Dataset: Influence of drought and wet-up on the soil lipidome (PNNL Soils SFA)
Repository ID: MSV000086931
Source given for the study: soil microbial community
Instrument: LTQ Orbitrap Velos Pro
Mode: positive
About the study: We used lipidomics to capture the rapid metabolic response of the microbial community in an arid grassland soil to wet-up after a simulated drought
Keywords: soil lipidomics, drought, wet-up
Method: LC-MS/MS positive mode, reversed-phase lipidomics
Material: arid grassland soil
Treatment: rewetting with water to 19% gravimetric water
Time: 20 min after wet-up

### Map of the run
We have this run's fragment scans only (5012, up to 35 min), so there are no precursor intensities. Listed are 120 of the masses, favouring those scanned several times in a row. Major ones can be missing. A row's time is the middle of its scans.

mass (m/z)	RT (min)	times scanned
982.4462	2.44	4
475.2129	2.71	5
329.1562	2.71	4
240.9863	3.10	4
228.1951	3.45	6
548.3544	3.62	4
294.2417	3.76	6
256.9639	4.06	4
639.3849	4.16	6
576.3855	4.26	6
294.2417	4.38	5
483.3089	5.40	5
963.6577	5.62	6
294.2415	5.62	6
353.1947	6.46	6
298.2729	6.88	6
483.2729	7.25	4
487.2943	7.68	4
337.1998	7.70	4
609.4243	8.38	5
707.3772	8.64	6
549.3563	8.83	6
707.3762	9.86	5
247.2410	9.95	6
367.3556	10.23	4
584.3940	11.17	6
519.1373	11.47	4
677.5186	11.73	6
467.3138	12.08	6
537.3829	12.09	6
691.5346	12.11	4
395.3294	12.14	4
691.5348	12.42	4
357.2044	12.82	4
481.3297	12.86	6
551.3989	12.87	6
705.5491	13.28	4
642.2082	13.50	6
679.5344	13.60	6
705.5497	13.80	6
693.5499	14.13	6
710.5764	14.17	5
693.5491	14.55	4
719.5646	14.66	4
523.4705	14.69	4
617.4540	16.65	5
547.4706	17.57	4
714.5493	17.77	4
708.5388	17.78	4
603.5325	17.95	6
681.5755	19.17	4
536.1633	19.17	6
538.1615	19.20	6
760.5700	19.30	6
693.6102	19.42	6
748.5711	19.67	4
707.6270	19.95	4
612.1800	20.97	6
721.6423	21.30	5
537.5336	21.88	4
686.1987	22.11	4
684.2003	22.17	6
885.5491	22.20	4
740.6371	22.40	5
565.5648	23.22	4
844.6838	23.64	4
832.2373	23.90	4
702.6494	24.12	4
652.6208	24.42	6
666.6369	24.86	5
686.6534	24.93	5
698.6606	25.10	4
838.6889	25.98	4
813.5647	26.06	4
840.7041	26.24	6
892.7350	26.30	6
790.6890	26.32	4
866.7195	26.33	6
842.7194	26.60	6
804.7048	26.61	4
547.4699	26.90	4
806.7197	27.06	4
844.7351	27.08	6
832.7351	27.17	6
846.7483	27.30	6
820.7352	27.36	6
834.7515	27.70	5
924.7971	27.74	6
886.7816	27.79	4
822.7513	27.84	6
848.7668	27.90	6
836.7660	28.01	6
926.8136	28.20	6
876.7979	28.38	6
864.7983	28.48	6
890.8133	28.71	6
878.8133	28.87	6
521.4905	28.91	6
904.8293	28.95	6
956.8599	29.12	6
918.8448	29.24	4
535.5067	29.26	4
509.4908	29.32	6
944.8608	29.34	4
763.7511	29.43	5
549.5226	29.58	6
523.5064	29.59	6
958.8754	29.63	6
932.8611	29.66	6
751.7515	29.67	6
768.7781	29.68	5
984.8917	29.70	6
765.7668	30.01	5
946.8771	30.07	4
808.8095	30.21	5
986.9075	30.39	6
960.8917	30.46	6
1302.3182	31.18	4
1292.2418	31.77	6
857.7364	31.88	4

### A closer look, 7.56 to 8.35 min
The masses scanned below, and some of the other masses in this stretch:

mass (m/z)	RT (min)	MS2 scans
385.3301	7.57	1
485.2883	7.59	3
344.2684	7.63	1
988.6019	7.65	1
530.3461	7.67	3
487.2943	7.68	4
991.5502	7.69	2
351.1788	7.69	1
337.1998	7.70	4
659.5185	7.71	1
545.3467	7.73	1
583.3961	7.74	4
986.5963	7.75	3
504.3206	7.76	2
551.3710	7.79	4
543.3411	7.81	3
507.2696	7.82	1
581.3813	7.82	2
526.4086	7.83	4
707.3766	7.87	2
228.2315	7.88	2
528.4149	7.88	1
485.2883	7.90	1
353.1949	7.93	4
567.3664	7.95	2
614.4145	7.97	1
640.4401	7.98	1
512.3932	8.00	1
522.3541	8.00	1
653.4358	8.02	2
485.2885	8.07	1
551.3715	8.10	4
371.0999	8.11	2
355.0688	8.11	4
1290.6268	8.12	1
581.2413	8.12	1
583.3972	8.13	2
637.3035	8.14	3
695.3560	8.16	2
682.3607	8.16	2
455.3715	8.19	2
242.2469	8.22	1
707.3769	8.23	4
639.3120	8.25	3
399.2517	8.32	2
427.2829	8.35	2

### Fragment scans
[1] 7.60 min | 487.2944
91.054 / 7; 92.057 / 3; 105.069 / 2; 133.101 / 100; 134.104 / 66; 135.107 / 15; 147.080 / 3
Tentative formulas, best first: C31H39N2O3+, score 0.23. Low-mass fragments fit 133.101 C10H13+, 91.054 C7H7+.

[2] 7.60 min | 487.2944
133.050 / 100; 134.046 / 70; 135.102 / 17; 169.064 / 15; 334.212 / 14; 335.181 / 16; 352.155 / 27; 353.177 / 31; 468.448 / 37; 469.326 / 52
Low-mass fragments fit 133.050 C6H5N4+.

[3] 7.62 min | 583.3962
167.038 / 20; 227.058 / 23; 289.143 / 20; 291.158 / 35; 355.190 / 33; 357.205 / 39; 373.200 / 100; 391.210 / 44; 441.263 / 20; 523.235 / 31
Tentative formulas, best first: C36H55O6+, score 0.58. If C36H55O6+: assigned product ions: 441.263 C27H37O5+, 391.210 C22H31O6+, 373.200 C22H29O5+, 357.205 C22H29O4+, 355.190 C22H27O4+, 291.158 C17H23O4+, 289.143 C17H21O4+.

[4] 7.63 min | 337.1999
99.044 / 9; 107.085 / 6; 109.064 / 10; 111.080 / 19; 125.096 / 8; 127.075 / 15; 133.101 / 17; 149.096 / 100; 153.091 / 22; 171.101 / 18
Precursor ion composition C19H29O5+; no structure assigned.
Peak assignments:
- 171.101: C9H15O3+
- 153.091: C9H13O2+
- 149.096: C10H13O+
- 133.101: C10H13+
- 127.075: C7H11O2+
- 125.096: C8H13O+
- 111.080: C7H11O+
- 109.064: C7H9O+
- 107.085: C8H11+
- 99.044: C5H7O2+

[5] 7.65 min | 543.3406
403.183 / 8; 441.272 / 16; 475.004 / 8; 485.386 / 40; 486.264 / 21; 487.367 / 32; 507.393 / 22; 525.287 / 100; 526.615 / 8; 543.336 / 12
Tentative composition C31H47N2O6+. A better scan would help confirm this. Some main peaks are unassigned, so the spectrum may be mixed.

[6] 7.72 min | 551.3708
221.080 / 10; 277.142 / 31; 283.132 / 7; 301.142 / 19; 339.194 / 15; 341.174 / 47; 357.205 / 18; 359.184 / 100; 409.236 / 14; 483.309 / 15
Tentative composition C35H51O5+.
Peak assignments:
- 483.309: C30H43O5+ (loss of C5H8)
- 409.236: C26H33O4+
- 359.184: C21H27O5+
- 357.205: C22H29O4+
- 341.174: C21H25O4+
- 339.194: C22H27O3+
- 301.142: C18H21O4+
- 283.132: C18H19O3+
- 277.142: C16H21O4+
- 221.080: C12H13O4+

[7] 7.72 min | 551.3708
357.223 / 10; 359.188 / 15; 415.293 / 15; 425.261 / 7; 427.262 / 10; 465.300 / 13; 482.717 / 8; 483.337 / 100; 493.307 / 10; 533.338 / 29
Tentative composition C35H51O5+. A better scan would help confirm this. Some main peaks are unassigned, so the spectrum may be mixed.

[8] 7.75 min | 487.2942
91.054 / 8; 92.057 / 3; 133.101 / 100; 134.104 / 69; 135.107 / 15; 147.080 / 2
Tentative formulas, best first: C31H39N2O3+, score 0.40. Low-mass fragments fit 133.101 C10H13+, 91.054 C7H7+.

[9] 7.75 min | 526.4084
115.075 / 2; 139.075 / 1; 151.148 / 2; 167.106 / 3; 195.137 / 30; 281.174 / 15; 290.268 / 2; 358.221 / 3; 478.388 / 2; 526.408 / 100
Tentative composition C30H56NO6+.
Peak assignments:
- 526.408: C30H56NO6+ (precursor)
- 478.388: C29H52NO4+ (loss of CH4O2)
- 358.221: C18H32NO6+
- 290.268: C16H36NO3+
- 281.174: C16H25O4+
- 195.137: C12H19O2+
- 167.106: C10H15O2+
- 151.148: C11H19+
- 115.075: C6H11O2+

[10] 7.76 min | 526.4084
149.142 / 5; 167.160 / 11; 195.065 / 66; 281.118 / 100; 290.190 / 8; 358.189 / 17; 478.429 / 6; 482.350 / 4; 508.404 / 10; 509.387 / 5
Composition C30H56NO6+; not identified further. A better scan would help confirm this.

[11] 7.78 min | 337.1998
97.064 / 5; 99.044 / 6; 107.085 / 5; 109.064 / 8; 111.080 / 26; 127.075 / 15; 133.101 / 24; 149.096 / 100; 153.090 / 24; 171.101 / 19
Tentative composition C19H29O5+. The call may need more than this one scan.
Peak assignments:
- 171.101: C9H15O3+
- 153.090: C9H13O2+
- 149.096: C10H13O+
- 133.101: C10H13+
- 127.075: C7H11O2+
- 111.080: C7H11O+
- 109.064: C7H9O+
- 107.085: C8H11+
- 99.044: C5H7O2+
- 97.064: C6H9O+

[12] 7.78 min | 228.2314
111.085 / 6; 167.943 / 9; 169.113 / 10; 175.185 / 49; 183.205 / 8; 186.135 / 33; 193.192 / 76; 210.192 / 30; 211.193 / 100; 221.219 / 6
Tentative composition C14H30NO+.

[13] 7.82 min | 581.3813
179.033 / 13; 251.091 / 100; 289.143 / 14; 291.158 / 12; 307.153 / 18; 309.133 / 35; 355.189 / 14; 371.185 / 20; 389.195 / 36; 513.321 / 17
Tentative composition C36H53O6+.
Peak assignments:
- 513.321: C31H45O6+ (loss of C5H8)
- 389.195: C22H29O6+
- 371.185: C22H27O5+
- 355.189: C22H27O4+
- 309.133: C16H21O6+
- 307.153: C17H23O5+
- 291.158: C17H23O4+
- 289.143: C17H21O4+
- 251.091: C13H15O5+
- 179.033: C9H7O4+

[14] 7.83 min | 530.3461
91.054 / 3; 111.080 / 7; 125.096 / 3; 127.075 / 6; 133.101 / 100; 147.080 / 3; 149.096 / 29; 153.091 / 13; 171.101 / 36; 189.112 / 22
Ion C31H48NO6+, likely [M+NH4]+ of C31H44O6; structure open.
Peak assignments:
- 189.112: C9H17O4+
- 171.101: C9H15O3+
- 153.091: C9H13O2+
- 149.096: C10H13O+
- 133.101: C10H13+
- 127.075: C7H11O2+
- 111.080: C7H11O+

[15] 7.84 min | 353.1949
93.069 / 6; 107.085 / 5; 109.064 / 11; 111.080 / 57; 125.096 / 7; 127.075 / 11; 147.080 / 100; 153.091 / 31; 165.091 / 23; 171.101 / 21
Composition C19H29O6+; not identified further.
Peak assignments:
- 171.101: C9H15O3+
- 165.091: C10H13O2+
- 153.091: C9H13O2+
- 147.080: C10H11O+
- 127.075: C7H11O2+
- 125.096: C8H13O+
- 111.080: C7H11O+
- 109.064: C7H9O+
- 107.085: C8H11+
- 93.069: C7H9+

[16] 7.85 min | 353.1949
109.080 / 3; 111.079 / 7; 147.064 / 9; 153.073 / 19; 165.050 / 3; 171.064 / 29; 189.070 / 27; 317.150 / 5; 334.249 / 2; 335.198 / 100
Composition C19H29O6+; not identified further. A better scan would help confirm this. Some main peaks are unassigned, so the spectrum may be mixed.

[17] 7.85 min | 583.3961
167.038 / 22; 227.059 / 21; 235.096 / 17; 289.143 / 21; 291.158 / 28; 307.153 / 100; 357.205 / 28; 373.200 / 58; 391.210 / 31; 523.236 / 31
Tentative formulas, best first: C36H55O6+, score 0.51. If C36H55O6+: fragment formulas: 391.210 C22H31O6+, 373.200 C22H29O5+, 357.205 C22H29O4+, 307.153 C17H23O5+, 291.158 C17H23O4+, 289.143 C17H21O4+, 235.096 C13H15O4+.

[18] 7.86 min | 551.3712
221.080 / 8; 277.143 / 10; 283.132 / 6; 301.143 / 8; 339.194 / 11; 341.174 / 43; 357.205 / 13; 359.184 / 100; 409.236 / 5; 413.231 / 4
Ion C35H51O5+, likely [M+H]+ of C35H50O5; structure open. Likely class: Prenol lipids.
Peak assignments:
- 413.231: C25H33O5+
- 409.236: C26H33O4+
- 359.184: C21H27O5+
- 357.205: C22H29O4+
- 341.174: C21H25O4+
- 339.194: C22H27O3+
- 301.143: C18H21O4+
- 283.132: C18H19O3+
- 277.143: C16H21O4+
- 221.080: C12H13O4+

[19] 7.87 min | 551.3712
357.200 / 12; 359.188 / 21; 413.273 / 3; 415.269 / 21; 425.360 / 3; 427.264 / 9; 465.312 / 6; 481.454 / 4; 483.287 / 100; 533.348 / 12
Tentative composition C35H51O5+. A better scan would help confirm this. Some main peaks are unassigned, so the spectrum may be mixed.

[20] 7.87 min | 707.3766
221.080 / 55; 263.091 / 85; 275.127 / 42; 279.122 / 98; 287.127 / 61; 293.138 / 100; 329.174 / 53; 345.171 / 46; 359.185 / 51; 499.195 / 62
Tentative formulas, best first: C41H55O10+, score 0.65. The first would be C41H54O10 as [M+H]+. If C41H55O10+: assigned ions: 499.195 C27H31O9+, 359.185 C21H27O5+, 329.174 C20H25O4+, 293.138 C16H21O5+, 287.127 C17H19O4+, 279.122 C15H19O5+, 275.127 C16H19O4+, 263.091 C14H15O5+, 221.080 C12H13O4+.

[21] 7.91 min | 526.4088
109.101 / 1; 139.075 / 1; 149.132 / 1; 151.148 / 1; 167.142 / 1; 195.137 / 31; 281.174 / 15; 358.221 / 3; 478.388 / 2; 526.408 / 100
Tentative composition C30H56NO6+.
Peak assignments:
- 526.408: C30H56NO6+ (precursor)
- 478.388: C29H52NO4+ (loss of CH4O2)
- 358.221: C18H32NO6+
- 281.174: C16H25O4+
- 195.137: C12H19O2+
- 151.148: C11H19+

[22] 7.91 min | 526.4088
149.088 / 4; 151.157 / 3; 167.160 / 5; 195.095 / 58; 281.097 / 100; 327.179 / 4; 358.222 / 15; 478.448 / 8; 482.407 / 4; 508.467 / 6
Composition C30H56NO6+; not identified further. A better scan would help confirm this.

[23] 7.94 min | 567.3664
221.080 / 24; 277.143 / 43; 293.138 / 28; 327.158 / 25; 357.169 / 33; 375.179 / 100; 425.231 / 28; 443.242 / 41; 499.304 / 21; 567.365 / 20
Composition C35H51O6+; not identified further.
Peak assignments:
- 567.365: C35H51O6+ (precursor)
- 499.304: C30H43O6+ (loss of C5H8)
- 443.242: C26H35O6+
- 425.231: C26H33O5+
- 375.179: C21H27O6+
- 357.169: C21H25O5+
- 327.158: C20H23O4+
- 293.138: C16H21O5+
- 277.143: C16H21O4+
- 221.080: C12H13O4+

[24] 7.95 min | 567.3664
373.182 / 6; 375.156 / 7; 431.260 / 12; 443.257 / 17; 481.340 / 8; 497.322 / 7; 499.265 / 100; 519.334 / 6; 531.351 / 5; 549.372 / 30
Composition C35H51O6+; not identified further. A better scan would help confirm this. Some main peaks are unassigned, so the spectrum may be mixed.

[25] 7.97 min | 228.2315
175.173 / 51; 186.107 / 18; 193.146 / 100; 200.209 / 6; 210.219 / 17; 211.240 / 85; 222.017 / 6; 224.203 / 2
Tentative composition C14H30NO+. A better scan would help confirm this. Some main peaks are unassigned, so the spectrum may be mixed.

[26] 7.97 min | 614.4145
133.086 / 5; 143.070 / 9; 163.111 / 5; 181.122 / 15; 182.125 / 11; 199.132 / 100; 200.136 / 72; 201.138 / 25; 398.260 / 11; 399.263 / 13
Tentative composition C33H58NO9+. The selected precursor is its M+2 isotope peak.

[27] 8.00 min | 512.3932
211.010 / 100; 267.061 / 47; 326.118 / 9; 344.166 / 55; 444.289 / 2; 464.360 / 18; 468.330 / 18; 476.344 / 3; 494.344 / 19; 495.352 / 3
Tentative composition C29H54NO6+. A better scan would help confirm this.

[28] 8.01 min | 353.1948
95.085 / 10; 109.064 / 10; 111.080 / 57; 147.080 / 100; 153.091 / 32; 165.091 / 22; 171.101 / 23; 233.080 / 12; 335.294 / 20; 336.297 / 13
Ion C19H29O6+, likely [M+H]+ of C19H28O6; structure open.
Peak assignments:
- 171.101: C9H15O3+
- 165.091: C10H13O2+
- 153.091: C9H13O2+
- 147.080: C10H11O+
- 111.080: C7H11O+
- 109.064: C7H9O+
- 95.085: C7H11+

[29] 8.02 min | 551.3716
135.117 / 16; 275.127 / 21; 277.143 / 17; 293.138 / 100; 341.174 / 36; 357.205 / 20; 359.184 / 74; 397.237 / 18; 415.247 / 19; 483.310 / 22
Tentative composition C35H51O5+. Likely class: Prenol lipids.
Peak assignments:
- 483.310: C30H43O5+ (loss of C5H8)
- 415.247: C25H35O5+
- 397.237: C25H33O4+
- 359.184: C21H27O5+
- 357.205: C22H29O4+
- 341.174: C21H25O4+
- 293.138: C16H21O5+
- 277.143: C16H21O4+
- 275.127: C16H19O4+
- 135.117: C10H15+

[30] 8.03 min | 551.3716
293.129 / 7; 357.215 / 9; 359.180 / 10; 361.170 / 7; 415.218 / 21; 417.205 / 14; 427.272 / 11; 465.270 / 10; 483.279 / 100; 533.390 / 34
Tentative composition C35H51O5+. A better scan would help confirm this. Some main peaks are unassigned, so the spectrum may be mixed.

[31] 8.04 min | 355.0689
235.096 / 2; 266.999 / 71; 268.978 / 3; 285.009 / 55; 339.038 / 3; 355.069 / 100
Likely siloxane background ion.

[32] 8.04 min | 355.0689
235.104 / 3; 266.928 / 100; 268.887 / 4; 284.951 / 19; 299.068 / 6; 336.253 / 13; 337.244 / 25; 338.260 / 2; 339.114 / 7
Likely siloxane background ion. A better scan would help confirm this.

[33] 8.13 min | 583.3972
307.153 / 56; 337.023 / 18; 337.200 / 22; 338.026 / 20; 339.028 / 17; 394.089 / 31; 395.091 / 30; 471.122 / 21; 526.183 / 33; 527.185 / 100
Ion C36H55O6+, likely [M+H]+ of C36H54O6; structure open. Some main peaks are unassigned, so the spectrum may be mixed.

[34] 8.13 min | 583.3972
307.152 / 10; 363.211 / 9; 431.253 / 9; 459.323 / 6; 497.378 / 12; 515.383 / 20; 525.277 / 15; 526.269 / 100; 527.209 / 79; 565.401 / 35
Tentative composition C36H55O6+. A better scan would help confirm this. Some main peaks are unassigned, so the spectrum may be mixed.

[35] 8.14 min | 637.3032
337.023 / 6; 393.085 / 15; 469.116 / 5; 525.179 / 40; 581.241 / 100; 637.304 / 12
Tentative formulas, best first: C29H49O15+, score 0.83. The first would be C29H48O15 as [M+H]+. If C29H49O15+: peaks explained: 581.241 C25H41O15+, 525.179 C21H33O15+, 469.116 C17H25O15+, 393.085 C11H21O15+. Losses from the precursor: C4H8 to 581.241.

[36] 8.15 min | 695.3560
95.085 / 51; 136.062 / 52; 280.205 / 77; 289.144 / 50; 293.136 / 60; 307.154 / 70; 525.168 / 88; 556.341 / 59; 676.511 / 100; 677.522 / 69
Low-mass fragments fit 95.085 C7H11+.

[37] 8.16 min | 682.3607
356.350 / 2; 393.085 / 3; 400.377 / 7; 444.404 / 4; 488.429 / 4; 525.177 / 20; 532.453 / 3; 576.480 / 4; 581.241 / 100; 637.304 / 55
Tentative formulas, best first: C31H56NO15+, score 0.74. If C31H56NO15+: assigned product ions: 637.304 C29H49O15+, 581.241 C25H41O15+, 525.177 C21H33O15+, 400.377 C24H50NO3+. Losses from the precursor: C2H7N to 637.304.

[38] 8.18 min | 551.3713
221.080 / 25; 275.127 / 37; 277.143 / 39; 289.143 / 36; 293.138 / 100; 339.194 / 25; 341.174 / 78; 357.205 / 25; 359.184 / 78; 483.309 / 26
Tentative composition C35H51O5+. Likely class: Prenol lipids.
Peak assignments:
- 483.309: C30H43O5+ (loss of C5H8)
- 359.184: C21H27O5+
- 357.205: C22H29O4+
- 341.174: C21H25O4+
- 339.194: C22H27O3+
- 293.138: C16H21O5+
- 289.143: C17H21O4+
- 277.143: C16H21O4+
- 275.127: C16H19O4+
- 221.080: C12H13O4+

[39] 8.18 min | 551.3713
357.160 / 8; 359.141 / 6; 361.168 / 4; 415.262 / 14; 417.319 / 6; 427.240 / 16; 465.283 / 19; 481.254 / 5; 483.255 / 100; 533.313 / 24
Tentative composition C35H51O5+. A better scan would help confirm this. Some main peaks are unassigned, so the spectrum may be mixed.

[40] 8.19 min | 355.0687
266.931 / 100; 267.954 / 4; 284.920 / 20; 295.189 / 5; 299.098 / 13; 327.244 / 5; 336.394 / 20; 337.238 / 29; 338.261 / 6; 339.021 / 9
Likely siloxane background ion. A better scan would help confirm this.

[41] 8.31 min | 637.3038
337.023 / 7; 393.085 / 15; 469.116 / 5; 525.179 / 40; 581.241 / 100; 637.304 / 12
Formula C29H48O15 ([M+H]+), rings plus double bonds: 6. No structure assigned.
Peak assignments:
- 637.304: C29H49O15+ (precursor)
- 581.241: C25H41O15+ (loss of C4H8)
- 525.179: C21H33O15+
- 469.116: C17H25O15+
- 393.085: C11H21O15+

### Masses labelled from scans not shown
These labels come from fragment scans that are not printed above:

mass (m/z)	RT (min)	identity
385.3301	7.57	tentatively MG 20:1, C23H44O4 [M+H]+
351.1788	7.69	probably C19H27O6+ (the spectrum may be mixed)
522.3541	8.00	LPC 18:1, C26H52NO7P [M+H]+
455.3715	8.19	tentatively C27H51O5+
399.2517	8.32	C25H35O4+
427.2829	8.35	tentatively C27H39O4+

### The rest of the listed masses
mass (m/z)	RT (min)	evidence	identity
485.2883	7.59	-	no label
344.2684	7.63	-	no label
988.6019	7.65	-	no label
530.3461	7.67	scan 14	probably C31H44O6 [M+NH4]+
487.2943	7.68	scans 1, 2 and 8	no label
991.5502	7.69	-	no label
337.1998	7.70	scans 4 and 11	C19H29O5+
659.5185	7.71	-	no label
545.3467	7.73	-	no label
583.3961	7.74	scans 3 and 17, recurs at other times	no label (perhaps background, or a peak's tail)
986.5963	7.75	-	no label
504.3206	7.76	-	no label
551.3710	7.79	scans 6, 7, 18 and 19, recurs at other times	probably C35H50O5 [M+H]+ (perhaps background, or a peak's tail)
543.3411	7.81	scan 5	tentatively C31H47N2O6+ (the spectrum may be mixed)
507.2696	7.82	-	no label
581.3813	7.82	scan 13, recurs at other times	tentatively C36H53O6+ (perhaps background, or a peak's tail)
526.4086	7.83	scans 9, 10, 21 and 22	tentatively C30H56NO6+
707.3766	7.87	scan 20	no label
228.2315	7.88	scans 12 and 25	tentatively C14H30NO+
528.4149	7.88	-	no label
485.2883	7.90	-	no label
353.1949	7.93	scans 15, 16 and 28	probably C19H28O6 [M+H]+
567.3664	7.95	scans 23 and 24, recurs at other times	C35H51O6+ (perhaps background, or a peak's tail)
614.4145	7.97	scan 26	perhaps an isotope peak of C33H58NO9+
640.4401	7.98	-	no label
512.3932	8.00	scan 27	tentatively C29H54NO6+
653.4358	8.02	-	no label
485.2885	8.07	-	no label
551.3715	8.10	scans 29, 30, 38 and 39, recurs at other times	tentatively C35H51O5+ (perhaps background, or a peak's tail)
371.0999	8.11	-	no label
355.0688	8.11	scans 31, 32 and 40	probably a siloxane background ion
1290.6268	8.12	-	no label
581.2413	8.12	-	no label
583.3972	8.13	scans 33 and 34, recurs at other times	probably C36H54O6 [M+H]+ (the spectrum may be mixed) (perhaps background, or a peak's tail)
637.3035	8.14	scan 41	probably C29H48O15 [M+H]+
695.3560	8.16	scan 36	no label
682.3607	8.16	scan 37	no label
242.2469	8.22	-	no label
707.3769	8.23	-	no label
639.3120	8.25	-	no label